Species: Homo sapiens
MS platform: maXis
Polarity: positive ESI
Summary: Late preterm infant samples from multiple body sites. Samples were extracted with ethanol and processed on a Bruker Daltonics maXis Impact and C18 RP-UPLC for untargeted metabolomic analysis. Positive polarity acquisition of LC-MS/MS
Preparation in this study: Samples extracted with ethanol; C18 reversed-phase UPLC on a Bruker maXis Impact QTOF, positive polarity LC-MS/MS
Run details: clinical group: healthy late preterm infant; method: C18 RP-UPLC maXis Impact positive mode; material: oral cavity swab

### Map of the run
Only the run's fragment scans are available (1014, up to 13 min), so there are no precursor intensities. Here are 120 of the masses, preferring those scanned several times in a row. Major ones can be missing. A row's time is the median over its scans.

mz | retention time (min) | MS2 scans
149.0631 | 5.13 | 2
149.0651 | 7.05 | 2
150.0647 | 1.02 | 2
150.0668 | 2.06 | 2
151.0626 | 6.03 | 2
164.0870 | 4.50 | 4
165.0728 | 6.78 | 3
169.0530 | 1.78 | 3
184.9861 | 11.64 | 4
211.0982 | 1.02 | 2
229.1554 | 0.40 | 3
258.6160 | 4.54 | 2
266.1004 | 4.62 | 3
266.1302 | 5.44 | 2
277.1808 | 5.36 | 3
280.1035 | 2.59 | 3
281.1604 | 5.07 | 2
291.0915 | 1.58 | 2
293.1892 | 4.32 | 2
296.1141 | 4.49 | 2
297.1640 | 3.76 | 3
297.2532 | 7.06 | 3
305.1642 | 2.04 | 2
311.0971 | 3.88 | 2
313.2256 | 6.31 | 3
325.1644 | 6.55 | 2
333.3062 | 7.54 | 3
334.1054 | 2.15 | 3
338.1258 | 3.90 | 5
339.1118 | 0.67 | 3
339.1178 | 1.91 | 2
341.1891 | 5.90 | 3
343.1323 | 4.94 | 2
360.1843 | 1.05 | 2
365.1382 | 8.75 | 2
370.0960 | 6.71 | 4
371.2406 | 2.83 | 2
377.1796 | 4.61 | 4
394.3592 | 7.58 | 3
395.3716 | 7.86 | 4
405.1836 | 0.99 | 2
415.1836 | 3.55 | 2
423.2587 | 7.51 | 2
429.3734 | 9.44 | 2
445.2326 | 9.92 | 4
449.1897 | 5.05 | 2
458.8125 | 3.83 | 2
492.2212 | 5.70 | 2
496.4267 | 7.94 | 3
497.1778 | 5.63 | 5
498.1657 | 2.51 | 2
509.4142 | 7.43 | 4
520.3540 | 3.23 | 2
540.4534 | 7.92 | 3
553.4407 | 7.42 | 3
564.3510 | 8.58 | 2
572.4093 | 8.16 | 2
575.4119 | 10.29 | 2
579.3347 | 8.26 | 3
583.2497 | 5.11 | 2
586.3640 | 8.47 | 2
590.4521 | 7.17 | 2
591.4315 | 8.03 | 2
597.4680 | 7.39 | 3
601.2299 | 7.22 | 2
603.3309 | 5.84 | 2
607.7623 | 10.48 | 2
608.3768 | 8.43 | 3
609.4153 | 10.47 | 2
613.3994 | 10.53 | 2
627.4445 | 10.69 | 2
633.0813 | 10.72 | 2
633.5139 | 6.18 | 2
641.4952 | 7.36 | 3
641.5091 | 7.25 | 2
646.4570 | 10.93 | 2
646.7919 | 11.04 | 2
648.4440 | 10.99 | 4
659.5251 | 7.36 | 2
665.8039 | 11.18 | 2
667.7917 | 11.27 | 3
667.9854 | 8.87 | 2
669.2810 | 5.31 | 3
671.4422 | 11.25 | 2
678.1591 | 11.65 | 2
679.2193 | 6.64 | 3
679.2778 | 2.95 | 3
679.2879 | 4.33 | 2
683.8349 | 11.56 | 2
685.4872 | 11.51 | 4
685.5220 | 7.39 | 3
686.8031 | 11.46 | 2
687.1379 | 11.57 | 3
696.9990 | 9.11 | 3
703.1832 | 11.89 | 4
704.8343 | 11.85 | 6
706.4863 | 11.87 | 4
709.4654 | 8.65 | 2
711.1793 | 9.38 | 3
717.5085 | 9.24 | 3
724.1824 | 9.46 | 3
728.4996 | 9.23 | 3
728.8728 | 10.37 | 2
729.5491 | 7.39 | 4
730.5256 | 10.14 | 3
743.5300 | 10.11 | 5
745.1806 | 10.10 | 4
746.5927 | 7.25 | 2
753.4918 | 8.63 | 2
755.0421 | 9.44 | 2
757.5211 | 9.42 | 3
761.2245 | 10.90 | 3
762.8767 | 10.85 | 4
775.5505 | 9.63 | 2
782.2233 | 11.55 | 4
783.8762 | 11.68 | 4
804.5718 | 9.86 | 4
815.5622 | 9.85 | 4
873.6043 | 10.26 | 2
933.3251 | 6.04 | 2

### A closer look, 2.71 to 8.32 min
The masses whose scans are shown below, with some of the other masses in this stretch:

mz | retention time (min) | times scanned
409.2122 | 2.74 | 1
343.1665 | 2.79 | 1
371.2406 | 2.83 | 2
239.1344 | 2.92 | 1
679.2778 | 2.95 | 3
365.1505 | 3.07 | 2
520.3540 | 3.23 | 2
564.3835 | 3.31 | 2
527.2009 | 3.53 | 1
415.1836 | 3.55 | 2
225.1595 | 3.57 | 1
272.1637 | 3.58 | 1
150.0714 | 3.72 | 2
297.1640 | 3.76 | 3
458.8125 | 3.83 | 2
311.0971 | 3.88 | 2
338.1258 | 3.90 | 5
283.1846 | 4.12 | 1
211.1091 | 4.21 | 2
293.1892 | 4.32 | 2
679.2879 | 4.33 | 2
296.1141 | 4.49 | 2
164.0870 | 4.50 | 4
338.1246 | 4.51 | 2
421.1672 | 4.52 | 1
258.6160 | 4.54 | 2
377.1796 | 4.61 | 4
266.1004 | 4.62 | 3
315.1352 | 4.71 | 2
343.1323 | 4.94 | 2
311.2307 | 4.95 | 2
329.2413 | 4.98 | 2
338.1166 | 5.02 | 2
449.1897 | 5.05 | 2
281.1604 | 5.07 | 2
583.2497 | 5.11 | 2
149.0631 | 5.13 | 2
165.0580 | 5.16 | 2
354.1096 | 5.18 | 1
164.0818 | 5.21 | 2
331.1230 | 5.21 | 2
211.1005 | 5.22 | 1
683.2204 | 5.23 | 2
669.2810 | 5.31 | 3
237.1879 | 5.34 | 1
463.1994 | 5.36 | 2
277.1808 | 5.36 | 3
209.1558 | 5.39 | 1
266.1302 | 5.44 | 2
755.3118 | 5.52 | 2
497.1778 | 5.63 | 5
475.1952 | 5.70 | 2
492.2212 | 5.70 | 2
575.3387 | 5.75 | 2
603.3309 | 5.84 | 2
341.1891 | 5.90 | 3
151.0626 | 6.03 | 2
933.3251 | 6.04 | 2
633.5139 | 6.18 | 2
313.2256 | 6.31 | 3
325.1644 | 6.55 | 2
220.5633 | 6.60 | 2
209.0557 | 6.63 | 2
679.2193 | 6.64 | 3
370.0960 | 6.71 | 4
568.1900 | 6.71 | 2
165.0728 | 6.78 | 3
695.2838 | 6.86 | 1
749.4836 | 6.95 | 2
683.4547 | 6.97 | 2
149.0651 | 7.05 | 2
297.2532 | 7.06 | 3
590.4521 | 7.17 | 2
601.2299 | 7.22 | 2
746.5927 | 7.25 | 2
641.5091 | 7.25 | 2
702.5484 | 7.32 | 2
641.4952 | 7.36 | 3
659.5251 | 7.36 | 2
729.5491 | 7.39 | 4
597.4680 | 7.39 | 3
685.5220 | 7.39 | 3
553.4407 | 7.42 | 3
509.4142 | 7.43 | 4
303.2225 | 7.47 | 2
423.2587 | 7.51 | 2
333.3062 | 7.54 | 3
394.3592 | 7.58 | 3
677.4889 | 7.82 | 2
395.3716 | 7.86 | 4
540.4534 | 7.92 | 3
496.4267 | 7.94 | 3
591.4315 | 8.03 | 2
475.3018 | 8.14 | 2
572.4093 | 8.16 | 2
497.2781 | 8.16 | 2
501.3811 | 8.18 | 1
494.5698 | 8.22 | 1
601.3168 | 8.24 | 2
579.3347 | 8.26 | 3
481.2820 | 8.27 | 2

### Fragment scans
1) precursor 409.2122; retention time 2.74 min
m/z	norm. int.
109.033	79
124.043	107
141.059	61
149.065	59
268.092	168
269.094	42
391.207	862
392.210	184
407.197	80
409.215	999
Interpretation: Ion formula probably C24H29N2O4+. Confidence 0.67.
Peak formulas, by exact mass: 391.207 C24H27N2O3+; 409.215 C24H29N2O4+ (precursor)

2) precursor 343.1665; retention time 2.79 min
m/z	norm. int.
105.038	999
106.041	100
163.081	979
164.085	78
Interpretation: Ion formula probably C19H23N2O4+. This ion alone may not settle the call. Some main peaks are unassigned, so the spectrum may be mixed.

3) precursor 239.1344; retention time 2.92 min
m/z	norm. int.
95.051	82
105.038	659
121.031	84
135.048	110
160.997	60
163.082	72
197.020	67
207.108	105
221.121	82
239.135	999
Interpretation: Losses from the precursor: CH4O to 207.108.

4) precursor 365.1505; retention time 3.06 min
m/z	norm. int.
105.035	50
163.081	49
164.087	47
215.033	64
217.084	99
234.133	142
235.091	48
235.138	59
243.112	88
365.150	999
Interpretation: Ion formula probably C19H22N2NaO4+. This ion alone may not settle the call. Confidence 0.71.
Peak formulas, by exact mass: 105.035 C7H5O+; 217.084 C11H14NaO3+; 365.150 C19H22N2NaO4+ (precursor)

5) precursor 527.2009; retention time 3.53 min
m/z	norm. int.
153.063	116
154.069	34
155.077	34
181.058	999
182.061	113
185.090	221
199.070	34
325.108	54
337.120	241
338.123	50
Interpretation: C25H32N2NaO9+; most likely C25H32N2O9 as [M+Na]+. No structure assigned. This ion alone may not settle the call. Confidence 0.74.
Peak formulas, by exact mass: 153.063 C5H10N2NaO2+; 181.058 C6H10N2NaO3+; 185.090 C6H14N2NaO3+

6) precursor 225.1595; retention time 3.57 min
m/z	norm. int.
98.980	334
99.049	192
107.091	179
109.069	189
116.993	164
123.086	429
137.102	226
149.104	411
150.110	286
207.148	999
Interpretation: Losses from the precursor: H2O to 207.148.

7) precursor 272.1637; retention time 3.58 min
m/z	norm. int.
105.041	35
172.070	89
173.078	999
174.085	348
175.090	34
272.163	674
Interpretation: Ion formula probably C15H23NNaO2+. This ion alone may not settle the call. Some main peaks are unassigned, so the spectrum may be mixed.

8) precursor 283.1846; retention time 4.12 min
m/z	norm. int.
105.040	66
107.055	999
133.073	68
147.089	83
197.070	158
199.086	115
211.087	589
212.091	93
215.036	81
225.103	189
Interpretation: Reads as calcium adduct ion (CaC14H29NO2+). Confidence 0.54.

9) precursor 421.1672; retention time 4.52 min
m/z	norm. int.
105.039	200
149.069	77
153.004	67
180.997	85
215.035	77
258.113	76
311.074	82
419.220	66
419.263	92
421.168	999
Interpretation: Ion formula probably C23H26NaO6+. This ion alone may not settle the call.

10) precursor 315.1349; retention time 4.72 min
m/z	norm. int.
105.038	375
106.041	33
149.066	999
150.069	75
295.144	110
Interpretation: Ion formula probably C17H19N2O4+. This scan alone may not settle the call. Some main peaks are unassigned, so the spectrum may be mixed.

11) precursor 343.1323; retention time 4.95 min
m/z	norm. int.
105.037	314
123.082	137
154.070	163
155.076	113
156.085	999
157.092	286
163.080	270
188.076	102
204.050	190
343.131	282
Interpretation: Ion formula probably C13H24N2NaO5S+. This spectrum alone may not be enough to confirm it. Confidence 0.50.
Peak formulas, by exact mass: 105.037 C4H9OS+; 123.082 C8H11O+; 156.085 C8H14NS+; 163.080 C7H15O2S+; 204.050 C11H10NOS+; 343.131 C13H24N2NaO5S+ (precursor)

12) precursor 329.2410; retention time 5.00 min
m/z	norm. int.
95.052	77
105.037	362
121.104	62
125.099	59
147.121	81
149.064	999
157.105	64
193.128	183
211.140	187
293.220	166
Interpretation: Ion formula probably C17H33N2O4+. This spectrum alone may not be enough to confirm it. Some main peaks are unassigned, so the spectrum may be mixed.

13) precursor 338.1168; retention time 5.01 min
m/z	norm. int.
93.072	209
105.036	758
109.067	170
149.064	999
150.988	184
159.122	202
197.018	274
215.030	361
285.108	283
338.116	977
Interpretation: Fragments with one fitting formula: 109.067 C7H9O+, 93.072 C7H9+.

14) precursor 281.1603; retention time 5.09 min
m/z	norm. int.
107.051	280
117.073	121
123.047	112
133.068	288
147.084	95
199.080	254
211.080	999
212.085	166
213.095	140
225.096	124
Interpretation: Losses from the precursor: C4H8 to 225.096. Tentative formulas, best first: C16H25O2S+, score 0.26.

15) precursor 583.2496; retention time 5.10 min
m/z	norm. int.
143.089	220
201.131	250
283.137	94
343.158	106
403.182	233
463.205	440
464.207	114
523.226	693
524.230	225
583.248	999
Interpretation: Losses from the precursor: C2H4O2 to 523.226, C6H12O6 to 403.182.

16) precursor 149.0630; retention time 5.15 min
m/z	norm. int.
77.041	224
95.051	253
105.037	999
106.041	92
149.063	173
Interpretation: Tentative formulas, best first: C6H13O2S+, score 0.72. Assuming C6H13O2S+: assigned ions: 105.037 C4H9OS+, 95.051 C6H7O+, 77.041 C3H9S+.

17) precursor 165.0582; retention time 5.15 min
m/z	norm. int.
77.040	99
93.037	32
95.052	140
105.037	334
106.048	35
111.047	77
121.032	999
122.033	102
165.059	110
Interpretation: Losses from the precursor: C2H4O2 to 105.037. Tentative formulas, best first: C6H13O3S+, score 0.24.

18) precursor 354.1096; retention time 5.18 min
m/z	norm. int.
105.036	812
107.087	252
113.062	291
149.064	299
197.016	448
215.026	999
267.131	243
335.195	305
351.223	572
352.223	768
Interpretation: Fragments with one fitting formula: 113.062 C6H9O2+, 107.087 C8H11+.

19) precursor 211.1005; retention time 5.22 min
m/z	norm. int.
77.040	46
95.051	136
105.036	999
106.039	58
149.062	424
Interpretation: Tentative formulas, best first: C8H19O4S+, score 0.38.

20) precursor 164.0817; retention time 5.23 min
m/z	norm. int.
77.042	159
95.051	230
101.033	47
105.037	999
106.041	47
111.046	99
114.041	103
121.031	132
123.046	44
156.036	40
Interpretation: Ion formula probably C8H10N3O+. Some main peaks are unassigned, so the spectrum may be mixed.

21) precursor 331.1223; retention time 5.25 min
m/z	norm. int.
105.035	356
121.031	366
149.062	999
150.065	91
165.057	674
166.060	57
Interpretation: Tentative formulas, best first: C16H19N4O2S+, score 0.48.

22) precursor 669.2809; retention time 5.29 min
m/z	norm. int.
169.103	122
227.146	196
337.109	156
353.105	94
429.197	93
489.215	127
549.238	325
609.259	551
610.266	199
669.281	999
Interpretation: Ion formula probably C30H46NaO15+. This scan alone may not settle the call. Confidence 0.67.
Peak formulas, by exact mass: 169.103 C13H13+; 227.146 C16H19O+; 429.197 C17H33O12+; 669.281 C30H46NaO15+ (precursor)

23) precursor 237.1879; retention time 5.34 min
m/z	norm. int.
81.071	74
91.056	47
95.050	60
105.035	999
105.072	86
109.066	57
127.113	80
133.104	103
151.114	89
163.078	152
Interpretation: C15H25O2+; most likely C15H24O2 as [M+H]+. No structure assigned. Confidence 0.90.
Peak formulas, by exact mass: 81.071 C6H9+; 91.056 C7H7+; 95.050 C6H7O+; 105.035 C7H5O+; 105.072 C8H9+; 109.066 C7H9O+; 127.113 C8H15O+; 151.114 C10H15O+

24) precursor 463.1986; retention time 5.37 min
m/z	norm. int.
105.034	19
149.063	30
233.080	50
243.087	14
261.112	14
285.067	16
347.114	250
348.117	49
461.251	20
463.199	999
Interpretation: C22H32NaO9+; most likely C22H32O9 as [M+Na]+. No structure assigned. This scan alone may not settle the call. Confidence 0.79.
Peak formulas, by exact mass: 105.034 C7H5O+; 347.114 C16H20NaO7+; 463.199 C22H32NaO9+ (precursor)

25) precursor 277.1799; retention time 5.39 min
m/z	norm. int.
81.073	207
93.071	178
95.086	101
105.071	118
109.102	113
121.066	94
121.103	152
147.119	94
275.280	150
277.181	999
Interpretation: Ion formula probably C17H25O3+. Confidence 0.71.
Peak formulas, by exact mass: 93.071 C7H9+; 95.086 C7H11+; 105.071 C8H9+; 109.102 C8H13+; 121.066 C8H9O+; 121.103 C9H13+; 147.119 C11H15+; 277.181 C17H25O3+ (precursor)

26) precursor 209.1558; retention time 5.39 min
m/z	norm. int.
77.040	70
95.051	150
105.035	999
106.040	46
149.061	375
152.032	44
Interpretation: Composition C13H21O2+; not identified further. Confidence 0.99.
Peak formulas, by exact mass: 77.040 C6H5+; 95.051 C6H7O+; 105.035 C7H5O+

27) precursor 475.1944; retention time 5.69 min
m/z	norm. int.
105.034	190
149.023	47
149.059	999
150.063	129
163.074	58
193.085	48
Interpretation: Composition C25H31O9+; not identified further. This ion alone may not settle the call. Confidence 0.94.
Peak formulas, by exact mass: 105.034 C7H5O+; 149.023 C8H5O3+; 149.059 C9H9O2+; 163.074 C10H11O2+; 193.085 C11H13O3+

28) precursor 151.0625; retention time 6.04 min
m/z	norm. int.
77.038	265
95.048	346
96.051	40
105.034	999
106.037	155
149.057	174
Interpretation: C6H7N4O+; most likely C6H6N4O as [M+H]+. No structure assigned. Confidence 0.91.

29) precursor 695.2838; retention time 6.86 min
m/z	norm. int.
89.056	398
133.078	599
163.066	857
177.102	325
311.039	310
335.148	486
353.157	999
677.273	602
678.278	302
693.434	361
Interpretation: Best formula C34H41F3N2O10 as [M+H]+; not identified further.
Peak formulas, by exact mass: 677.273 C34H40F3N2O9+

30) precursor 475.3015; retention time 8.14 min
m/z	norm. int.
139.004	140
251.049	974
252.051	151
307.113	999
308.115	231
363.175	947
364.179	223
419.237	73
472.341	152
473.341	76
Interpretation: C28H44O4P+; most likely C28H43O4P as [M+H]+. No structure assigned. Confidence 0.88.
Peak formulas, by exact mass: 307.113 C16H20O4P+; 363.175 C20H28O4P+; 419.237 C24H36O4P+

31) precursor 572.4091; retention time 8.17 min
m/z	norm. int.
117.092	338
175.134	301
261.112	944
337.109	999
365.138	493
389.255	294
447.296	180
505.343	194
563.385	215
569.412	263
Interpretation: Unassigned.

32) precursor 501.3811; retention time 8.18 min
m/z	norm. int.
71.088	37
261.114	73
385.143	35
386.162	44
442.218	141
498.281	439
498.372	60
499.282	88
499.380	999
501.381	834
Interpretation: Ion formula probably C26H54NaO7+. This ion alone may not settle the call. Some main peaks are unassigned, so the spectrum may be mixed.

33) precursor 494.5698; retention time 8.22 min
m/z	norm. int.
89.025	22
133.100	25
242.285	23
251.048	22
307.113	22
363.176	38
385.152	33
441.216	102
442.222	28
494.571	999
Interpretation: Ion formula probably C34H72N+. This scan alone may not settle the call.

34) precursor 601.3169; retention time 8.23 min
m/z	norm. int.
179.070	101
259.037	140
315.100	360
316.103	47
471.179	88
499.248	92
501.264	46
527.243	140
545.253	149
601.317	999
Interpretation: C28H51NaO10P+; most likely C28H51O10P as [M+Na]+. No structure assigned. This scan alone may not settle the call. Confidence 0.76.
Peak formulas, by exact mass: 471.179 C20H33NaO9P+; 527.243 C24H41NaO9P+; 545.253 C24H43NaO10P+; 601.317 C28H51NaO10P+ (precursor)

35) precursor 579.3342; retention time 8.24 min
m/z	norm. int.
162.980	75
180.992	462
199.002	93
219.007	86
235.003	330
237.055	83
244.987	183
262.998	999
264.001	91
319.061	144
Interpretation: Appears at about the same time as scan 34, and together they fit one molecule, C28H51O10P, as [M+Na]+ there and [M+H]+ here. So this ion is probably C28H52O10P+.

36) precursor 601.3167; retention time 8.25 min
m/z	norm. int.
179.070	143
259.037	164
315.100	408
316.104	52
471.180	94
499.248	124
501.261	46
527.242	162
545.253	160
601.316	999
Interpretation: C28H51NaO10P+; most likely C28H51O10P as [M+Na]+. No structure assigned. This scan alone may not settle the call. Confidence 0.77.
Peak formulas, by exact mass: 471.180 C20H33NaO9P+; 527.242 C24H41NaO9P+; 545.253 C24H43NaO10P+; 601.316 C28H51NaO10P+ (precursor)

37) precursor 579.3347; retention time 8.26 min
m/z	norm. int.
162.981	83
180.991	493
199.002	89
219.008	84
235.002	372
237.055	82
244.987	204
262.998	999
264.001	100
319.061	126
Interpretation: Elutes with scan 34, and the two masses fit one molecule, C28H51O10P, as [M+Na]+ there and [M+H]+ here. That would make the ion C28H52O10P+.

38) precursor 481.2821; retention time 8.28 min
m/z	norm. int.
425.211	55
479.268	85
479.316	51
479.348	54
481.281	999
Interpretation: Ion formula probably C32H37N2O2+. This scan alone may not settle the call.

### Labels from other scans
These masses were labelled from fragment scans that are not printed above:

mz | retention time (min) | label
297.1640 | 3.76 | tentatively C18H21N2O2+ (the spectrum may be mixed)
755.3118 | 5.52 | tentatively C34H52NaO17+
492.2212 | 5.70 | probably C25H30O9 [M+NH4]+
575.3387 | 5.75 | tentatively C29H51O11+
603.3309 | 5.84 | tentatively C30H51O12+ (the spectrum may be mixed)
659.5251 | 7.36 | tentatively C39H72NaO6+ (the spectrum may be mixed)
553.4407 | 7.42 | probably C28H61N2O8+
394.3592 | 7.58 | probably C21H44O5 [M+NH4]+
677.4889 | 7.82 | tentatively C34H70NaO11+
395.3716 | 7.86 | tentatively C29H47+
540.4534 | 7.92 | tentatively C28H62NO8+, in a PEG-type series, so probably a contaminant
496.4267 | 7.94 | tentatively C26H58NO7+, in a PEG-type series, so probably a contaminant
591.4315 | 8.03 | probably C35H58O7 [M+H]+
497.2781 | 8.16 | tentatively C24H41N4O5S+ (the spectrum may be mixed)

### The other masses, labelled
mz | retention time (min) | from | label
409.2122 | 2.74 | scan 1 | tentatively C24H29N2O4+
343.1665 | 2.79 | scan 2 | tentatively C19H23N2O4+ (the spectrum may be mixed)
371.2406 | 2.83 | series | likely a PEG-type polymer or detergent, in a series with steps of C2H4O
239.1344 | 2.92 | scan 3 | not assigned
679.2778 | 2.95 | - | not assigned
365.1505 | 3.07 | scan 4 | tentatively C19H22N2NaO4+
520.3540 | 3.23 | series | likely a PEG-type polymer or detergent, in a series with steps of C2H4O
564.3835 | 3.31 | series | likely a PEG-type polymer or detergent, in a series with steps of C2H4O
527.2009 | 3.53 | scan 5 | probably C25H32N2O9 [M+Na]+
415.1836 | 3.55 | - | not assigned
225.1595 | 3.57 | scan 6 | not assigned
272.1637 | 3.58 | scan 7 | tentatively C15H23NNaO2+ (the spectrum may be mixed)
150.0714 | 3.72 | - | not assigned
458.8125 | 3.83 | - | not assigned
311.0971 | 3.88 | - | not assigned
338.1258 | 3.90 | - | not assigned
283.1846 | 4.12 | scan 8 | probably a calcium adduct ion
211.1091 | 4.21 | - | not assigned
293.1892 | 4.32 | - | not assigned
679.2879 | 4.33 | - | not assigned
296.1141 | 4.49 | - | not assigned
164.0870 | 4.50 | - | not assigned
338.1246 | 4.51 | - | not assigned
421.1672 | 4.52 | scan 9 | tentatively C23H26NaO6+
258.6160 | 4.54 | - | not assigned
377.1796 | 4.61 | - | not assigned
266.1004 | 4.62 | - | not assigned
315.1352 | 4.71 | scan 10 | tentatively C17H19N2O4+ (the spectrum may be mixed)
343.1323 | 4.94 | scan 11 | tentatively C13H24N2NaO5S+
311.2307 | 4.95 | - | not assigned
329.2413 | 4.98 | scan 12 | tentatively C17H33N2O4+ (the spectrum may be mixed)
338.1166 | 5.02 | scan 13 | not assigned
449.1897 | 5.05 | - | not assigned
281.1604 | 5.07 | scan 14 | not assigned
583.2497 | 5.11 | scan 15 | not assigned
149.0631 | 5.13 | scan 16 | not assigned
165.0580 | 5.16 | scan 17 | not assigned
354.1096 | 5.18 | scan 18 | not assigned
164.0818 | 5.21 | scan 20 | tentatively C8H10N3O+ (the spectrum may be mixed)
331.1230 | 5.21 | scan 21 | not assigned
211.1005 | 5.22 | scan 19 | not assigned
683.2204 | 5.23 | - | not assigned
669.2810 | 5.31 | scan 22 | tentatively C30H46NaO15+
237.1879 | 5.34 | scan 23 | probably C15H24O2 [M+H]+
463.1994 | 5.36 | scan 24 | probably C22H32O9 [M+Na]+
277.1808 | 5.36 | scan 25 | tentatively C17H25O3+
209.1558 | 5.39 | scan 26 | C13H21O2+
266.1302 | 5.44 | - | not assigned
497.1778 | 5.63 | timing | probably [M+Na]+ of the molecule that gives 492.2212 (C25H30O9)
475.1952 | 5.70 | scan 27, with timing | probably [M+H]+ of the molecule that gives 492.2212 (C25H30O9)
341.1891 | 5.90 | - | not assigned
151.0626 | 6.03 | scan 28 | probably C6H6N4O [M+H]+
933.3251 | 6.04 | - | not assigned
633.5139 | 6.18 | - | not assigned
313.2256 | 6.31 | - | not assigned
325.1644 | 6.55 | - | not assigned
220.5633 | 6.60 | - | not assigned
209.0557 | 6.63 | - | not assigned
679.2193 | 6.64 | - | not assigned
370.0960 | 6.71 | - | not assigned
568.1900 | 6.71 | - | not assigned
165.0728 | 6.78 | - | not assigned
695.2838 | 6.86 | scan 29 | probably C34H41F3N2O10 [M+H]+
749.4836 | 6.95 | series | likely a PEG-type polymer or detergent, in a series with steps of C2H4O
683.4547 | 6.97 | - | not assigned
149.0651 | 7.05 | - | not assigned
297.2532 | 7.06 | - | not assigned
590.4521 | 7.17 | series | likely a PEG-type polymer or detergent, in a series with steps of C2H4O
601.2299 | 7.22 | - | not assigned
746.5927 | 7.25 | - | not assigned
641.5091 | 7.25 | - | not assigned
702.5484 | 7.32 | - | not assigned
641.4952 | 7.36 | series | likely a PEG-type polymer or detergent, in a series with steps of C2H4O
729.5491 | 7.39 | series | likely a PEG-type polymer or detergent, in a series with steps of C2H4O
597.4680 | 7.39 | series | likely a PEG-type polymer or detergent, in a series with steps of C2H4O
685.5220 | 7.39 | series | likely a PEG-type polymer or detergent, in a series with steps of C2H4O
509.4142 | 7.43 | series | likely a PEG-type polymer or detergent, in a series with steps of C2H4O
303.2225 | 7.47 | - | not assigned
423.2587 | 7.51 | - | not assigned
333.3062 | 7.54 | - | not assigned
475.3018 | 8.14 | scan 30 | probably C28H43O4P [M+H]+
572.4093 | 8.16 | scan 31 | not assigned
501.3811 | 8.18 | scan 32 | tentatively C26H54NaO7+ (the spectrum may be mixed)
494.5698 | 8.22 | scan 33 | tentatively C34H72N+
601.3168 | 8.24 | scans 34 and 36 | probably C28H51O10P [M+Na]+
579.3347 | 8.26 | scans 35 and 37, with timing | probably [M+H]+ of the molecule that gives 601.3168 (C28H51O10P)
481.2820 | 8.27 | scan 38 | tentatively C32H37N2O2+

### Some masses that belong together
- At 5.70 min, 3 masses probably come from one molecule, C25H30O9: 492.2212 [M+NH4]+, 475.1952 [M+H]+ and 497.1778 [M+Na]+.
- At 8.24 min, 2 masses probably come from one molecule, C28H51O10P: 601.3168 [M+Na]+ and 579.3347 [M+H]+.